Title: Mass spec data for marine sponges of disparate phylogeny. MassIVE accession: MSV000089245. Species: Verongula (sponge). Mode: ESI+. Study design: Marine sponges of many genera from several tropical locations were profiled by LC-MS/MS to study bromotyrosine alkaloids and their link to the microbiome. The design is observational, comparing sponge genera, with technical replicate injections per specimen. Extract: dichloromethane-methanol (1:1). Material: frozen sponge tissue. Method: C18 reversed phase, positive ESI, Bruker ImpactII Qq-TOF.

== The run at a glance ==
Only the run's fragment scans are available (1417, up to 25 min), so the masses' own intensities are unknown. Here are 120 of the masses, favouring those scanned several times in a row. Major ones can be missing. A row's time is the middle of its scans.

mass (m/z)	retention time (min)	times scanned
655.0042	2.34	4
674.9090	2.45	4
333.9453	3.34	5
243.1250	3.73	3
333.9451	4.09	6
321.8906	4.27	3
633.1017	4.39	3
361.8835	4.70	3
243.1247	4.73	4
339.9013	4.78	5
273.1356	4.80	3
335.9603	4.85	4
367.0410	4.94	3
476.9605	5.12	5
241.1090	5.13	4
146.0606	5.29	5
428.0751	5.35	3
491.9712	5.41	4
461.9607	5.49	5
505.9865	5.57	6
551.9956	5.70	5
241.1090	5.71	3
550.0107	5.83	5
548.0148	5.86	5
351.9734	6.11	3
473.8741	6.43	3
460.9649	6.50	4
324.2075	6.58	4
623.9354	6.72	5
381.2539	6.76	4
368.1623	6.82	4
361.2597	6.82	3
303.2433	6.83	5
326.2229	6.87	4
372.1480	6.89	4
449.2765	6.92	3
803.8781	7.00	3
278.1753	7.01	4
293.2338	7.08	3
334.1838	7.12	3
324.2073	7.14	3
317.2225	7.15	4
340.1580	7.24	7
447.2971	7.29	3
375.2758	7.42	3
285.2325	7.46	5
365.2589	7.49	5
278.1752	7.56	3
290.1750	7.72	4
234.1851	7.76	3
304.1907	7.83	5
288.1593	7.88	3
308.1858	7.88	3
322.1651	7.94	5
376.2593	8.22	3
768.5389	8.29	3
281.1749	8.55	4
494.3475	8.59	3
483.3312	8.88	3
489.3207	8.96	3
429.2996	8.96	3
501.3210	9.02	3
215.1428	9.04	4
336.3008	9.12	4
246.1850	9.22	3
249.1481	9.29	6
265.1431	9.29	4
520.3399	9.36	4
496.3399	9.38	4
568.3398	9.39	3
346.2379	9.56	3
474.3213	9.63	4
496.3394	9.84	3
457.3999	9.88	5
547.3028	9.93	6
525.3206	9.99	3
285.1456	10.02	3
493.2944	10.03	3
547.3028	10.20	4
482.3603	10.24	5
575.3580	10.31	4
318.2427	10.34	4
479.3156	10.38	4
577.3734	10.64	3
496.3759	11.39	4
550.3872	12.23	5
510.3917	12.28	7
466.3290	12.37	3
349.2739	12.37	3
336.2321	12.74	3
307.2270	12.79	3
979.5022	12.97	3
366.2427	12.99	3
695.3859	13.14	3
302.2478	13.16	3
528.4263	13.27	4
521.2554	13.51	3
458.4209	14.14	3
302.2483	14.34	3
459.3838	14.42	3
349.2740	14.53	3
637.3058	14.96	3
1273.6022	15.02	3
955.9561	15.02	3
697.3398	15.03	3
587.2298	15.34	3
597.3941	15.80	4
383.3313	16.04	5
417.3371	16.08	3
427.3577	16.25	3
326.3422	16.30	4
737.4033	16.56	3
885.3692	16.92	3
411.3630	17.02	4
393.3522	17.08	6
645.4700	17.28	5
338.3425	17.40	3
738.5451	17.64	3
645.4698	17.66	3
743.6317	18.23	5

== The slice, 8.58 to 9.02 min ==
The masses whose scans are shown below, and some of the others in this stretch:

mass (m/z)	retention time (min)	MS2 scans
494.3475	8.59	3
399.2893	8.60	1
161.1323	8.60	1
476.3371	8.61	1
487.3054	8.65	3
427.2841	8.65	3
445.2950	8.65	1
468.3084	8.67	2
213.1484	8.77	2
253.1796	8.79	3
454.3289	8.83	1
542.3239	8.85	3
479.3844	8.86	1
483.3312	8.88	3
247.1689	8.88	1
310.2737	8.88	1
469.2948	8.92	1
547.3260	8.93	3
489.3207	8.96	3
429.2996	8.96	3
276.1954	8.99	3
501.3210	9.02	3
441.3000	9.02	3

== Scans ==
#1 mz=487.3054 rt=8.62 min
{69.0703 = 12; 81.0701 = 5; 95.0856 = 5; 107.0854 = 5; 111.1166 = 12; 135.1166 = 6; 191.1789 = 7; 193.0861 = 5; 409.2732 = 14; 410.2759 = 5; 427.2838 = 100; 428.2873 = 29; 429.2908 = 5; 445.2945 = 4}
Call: Ion formula C29H43O6+; adduct and structure open. Estimated probability 0.98.

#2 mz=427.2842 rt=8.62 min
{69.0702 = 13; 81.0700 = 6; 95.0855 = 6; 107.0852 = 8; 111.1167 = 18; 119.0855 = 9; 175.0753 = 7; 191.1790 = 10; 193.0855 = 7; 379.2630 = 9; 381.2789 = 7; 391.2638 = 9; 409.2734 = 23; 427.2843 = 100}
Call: Assigned product ions: 409.2734 C27H37O3+, 111.1167 C8H15+. Ion formula C27H39O4+; adduct and structure open. Estimated probability 1.00.

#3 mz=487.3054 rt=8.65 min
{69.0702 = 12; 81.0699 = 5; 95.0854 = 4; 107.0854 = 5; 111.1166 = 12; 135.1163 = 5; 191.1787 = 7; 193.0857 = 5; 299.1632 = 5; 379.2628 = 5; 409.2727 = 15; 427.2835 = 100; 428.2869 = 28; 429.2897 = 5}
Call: Ion formula C29H43O6+; adduct and structure open. Estimated probability 0.98.

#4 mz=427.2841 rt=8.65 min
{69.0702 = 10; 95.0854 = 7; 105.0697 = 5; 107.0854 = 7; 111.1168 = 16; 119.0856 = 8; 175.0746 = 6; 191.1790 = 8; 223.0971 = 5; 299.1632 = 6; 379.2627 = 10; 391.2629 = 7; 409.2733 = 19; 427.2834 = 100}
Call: Ion formula C27H39O4+; adduct and structure open. Estimated probability 1.00.

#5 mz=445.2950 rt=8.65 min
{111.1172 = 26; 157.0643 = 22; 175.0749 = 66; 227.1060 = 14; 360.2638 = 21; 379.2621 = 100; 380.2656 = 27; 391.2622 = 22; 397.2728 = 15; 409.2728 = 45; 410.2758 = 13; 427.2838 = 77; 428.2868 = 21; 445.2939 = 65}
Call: Ion formula C27H41O5+; adduct and structure open. Estimated probability 1.00.

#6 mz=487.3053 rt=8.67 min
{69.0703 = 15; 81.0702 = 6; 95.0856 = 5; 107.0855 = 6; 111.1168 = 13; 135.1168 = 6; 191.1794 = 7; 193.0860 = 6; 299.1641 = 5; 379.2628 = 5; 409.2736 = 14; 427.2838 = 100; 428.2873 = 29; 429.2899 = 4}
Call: Assigned product ions: 427.2838 C27H39O4+, 69.0703 C5H9+. Ion formula C29H43O6+; adduct and structure open. Estimated probability 0.98.

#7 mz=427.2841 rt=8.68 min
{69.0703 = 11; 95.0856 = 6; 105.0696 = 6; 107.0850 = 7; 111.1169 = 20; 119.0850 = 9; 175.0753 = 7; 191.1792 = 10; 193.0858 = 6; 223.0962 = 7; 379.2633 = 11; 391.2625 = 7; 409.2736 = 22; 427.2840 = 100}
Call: Ion formula C27H39O4+; adduct and structure open. Estimated probability 1.00.

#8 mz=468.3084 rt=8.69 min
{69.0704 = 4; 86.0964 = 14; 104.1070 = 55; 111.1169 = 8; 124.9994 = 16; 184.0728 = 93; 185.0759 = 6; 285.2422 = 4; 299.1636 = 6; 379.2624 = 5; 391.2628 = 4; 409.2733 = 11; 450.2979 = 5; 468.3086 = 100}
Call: Level 3: LPC 14:0 | C22H46NO7P | [M+H]+.

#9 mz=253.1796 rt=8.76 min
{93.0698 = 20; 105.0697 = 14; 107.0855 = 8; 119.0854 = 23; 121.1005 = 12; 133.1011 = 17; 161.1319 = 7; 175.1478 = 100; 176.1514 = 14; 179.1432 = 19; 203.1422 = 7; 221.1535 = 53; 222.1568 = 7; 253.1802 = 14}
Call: Likely formula C15H24O3 ([M+H]+, ion C15H25O3+). Estimated probability 0.84.

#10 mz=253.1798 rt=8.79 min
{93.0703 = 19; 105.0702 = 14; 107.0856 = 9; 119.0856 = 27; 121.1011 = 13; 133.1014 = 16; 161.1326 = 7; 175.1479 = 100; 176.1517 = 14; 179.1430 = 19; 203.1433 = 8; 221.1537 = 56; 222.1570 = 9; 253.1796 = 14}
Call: Likely formula C15H24O3 ([M+H]+, ion C15H25O3+). Estimated probability 0.84.

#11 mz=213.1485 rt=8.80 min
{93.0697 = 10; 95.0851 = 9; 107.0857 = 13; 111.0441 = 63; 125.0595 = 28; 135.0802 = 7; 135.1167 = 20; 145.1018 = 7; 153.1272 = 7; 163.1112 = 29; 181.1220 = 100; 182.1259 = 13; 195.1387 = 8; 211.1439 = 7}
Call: Assigned ions: 181.1220 C11H17O2+, 163.1112 C11H15O+, 111.0441 C6H7O2+. Ion formula C12H21O3+; adduct and structure open. Estimated probability 1.00.

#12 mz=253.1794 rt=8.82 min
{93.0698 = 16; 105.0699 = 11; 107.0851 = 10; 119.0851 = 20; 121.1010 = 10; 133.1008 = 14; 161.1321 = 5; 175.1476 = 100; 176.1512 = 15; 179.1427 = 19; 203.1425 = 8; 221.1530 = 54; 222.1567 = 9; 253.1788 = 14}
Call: Likely formula C15H24O3 ([M+H]+, ion C15H25O3+). Estimated probability 0.84.

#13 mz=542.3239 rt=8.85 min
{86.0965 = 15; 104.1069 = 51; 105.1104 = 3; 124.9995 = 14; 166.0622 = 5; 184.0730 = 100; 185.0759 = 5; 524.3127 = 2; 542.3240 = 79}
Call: Assigned ions: 184.0730 C5H15NO4P+, 104.1069 C5H14NO+. Level 3: LPC 20:5 | C28H48NO7P | [M+H]+.

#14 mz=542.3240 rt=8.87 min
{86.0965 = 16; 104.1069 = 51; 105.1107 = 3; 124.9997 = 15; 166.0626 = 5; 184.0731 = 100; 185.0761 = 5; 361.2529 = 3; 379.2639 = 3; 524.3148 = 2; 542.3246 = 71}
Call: Level 3: LPC 20:5 | C28H48NO7P | [M+H]+.

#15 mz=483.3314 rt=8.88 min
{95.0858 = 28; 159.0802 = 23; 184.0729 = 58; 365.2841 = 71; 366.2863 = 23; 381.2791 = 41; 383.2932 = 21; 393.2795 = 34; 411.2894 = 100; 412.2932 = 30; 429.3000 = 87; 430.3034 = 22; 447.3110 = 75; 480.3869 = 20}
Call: Assigned product ions: 447.3110 C27H43O5+, 429.3000 C27H41O4+, 411.2894 C27H39O3+, 393.2795 C27H37O2+, 381.2791 C26H37O2+, 365.2841 C26H37O+. Best formula C27H46O7 as [M+H]+; not identified further.

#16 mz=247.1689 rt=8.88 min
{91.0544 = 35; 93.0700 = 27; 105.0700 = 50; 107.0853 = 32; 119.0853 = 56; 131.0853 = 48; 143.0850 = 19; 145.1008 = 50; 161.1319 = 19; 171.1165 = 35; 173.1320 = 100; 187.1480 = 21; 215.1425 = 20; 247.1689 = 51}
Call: Assigned product ions: 173.1320 C13H17+, 119.0853 C9H11+. Ion formula C16H23O2+; adduct and structure open. Estimated probability 1.00.

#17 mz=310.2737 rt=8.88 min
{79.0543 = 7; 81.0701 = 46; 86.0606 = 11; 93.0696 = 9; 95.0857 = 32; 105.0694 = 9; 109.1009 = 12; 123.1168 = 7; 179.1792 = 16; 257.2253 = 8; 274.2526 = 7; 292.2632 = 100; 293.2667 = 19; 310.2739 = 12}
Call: Fragment formulas: 292.2632 C19H34NO+, 81.0701 C6H9+. Ion formula C19H36NO2+; adduct and structure open. Estimated probability 1.00.

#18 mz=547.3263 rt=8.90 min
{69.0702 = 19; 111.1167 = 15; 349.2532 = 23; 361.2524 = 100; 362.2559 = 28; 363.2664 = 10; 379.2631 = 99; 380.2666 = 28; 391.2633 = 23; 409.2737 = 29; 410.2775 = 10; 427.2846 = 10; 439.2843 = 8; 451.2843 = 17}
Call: Low-mass fragments fit 111.1167 C8H15+, 69.0702 C5H9+.

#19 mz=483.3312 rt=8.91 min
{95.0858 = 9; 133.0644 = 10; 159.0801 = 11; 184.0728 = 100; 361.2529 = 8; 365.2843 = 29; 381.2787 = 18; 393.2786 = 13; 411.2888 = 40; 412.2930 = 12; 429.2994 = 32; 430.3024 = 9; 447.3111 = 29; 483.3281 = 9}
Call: Precursor loses 3 H2O to 429.2994. Low-mass fragments fit 95.0858 C7H11+.

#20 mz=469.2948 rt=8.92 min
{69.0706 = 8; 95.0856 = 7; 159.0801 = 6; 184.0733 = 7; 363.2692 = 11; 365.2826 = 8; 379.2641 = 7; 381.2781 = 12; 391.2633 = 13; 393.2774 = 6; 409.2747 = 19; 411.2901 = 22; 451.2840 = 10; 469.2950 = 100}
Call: Fragment formulas: 411.2901 C27H39O3+, 409.2747 C27H37O3+. Level 4: C29H41O5+.

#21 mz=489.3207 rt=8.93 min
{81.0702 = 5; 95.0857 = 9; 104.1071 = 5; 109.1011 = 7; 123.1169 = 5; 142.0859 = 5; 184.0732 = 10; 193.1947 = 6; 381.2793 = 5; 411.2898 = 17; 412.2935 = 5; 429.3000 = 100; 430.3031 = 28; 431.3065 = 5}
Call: Precursor loses C2H4O2 to 429.3000. Likely formula C29H44O6 ([M+H]+, ion C29H45O6+). Estimated probability 0.83.

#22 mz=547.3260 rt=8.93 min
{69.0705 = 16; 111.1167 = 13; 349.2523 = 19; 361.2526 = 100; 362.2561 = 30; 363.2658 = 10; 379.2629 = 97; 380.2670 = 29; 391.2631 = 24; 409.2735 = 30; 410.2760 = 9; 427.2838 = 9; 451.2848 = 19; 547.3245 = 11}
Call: Low-mass fragments fit 111.1167 C8H15+.

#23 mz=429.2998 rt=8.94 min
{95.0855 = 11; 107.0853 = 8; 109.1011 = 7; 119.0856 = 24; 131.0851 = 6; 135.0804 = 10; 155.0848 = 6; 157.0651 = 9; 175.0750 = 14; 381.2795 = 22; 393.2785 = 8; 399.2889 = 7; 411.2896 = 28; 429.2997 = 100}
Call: Fragments: 411.2896 C27H39O3+, 119.0856 C9H11+. Ion formula C27H41O4+; adduct and structure open. Estimated probability 1.00.

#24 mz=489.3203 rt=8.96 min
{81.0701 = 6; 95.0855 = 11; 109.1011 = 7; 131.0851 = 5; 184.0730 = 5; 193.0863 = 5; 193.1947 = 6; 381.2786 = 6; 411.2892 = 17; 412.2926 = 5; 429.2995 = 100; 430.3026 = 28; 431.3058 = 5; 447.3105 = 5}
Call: Ion formula C29H45O6+; adduct and structure open. Estimated probability 0.96.

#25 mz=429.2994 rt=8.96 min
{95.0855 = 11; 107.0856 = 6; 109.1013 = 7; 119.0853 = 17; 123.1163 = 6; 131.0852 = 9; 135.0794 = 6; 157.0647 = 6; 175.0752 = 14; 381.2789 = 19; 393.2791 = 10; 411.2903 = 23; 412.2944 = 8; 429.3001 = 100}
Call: Ion formula C27H41O4+; adduct and structure open. Estimated probability 1.00.

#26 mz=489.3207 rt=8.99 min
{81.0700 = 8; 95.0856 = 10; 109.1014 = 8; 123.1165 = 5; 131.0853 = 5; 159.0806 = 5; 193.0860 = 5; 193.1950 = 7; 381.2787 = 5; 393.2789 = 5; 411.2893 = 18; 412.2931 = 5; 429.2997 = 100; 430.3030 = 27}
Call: Ion formula C29H45O6+; adduct and structure open. Estimated probability 0.96.

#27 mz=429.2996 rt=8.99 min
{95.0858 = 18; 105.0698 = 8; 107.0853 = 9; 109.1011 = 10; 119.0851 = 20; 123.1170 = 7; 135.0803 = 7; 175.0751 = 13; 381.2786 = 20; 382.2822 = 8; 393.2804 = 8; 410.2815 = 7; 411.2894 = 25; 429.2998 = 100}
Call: Assigned ions: 411.2894 C27H39O3+, 381.2786 C26H37O2+, 119.0851 C9H11+, 95.0858 C7H11+. Ion formula C27H41O4+; adduct and structure open. Estimated probability 1.00.

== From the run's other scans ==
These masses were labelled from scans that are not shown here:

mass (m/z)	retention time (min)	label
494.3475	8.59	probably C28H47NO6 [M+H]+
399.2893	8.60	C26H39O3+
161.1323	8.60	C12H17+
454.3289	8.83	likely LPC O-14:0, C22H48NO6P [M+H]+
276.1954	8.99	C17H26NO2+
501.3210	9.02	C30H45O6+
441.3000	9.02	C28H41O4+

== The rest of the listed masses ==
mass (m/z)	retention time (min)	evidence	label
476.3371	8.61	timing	probably [M+H-H2O]+ of the molecule that gives 494.3475 (C28H47NO6)
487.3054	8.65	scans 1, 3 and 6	C29H43O6+
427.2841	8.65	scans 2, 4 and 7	C27H39O4+
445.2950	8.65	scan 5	C27H41O5+
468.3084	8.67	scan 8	LPC 14:0, C22H46NO7P [M+H]+
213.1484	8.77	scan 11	C12H21O3+
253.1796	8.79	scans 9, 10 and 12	probably C15H24O3 [M+H]+
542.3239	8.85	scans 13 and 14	LPC 20:5, C28H48NO7P [M+H]+
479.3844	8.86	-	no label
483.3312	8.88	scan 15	probably C27H46O7 [M+H]+
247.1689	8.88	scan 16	C16H23O2+
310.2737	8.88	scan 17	C19H36NO2+
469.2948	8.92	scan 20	C29H41O5+
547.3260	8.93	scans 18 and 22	no label
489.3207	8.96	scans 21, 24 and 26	probably C29H44O6 [M+H]+
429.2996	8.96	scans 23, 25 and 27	C27H41O4+

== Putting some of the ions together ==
- At 8.59 min, 2 masses probably come from one molecule, C28H47NO6: 494.3475 [M+H]+ and 476.3371 [M+H-H2O]+.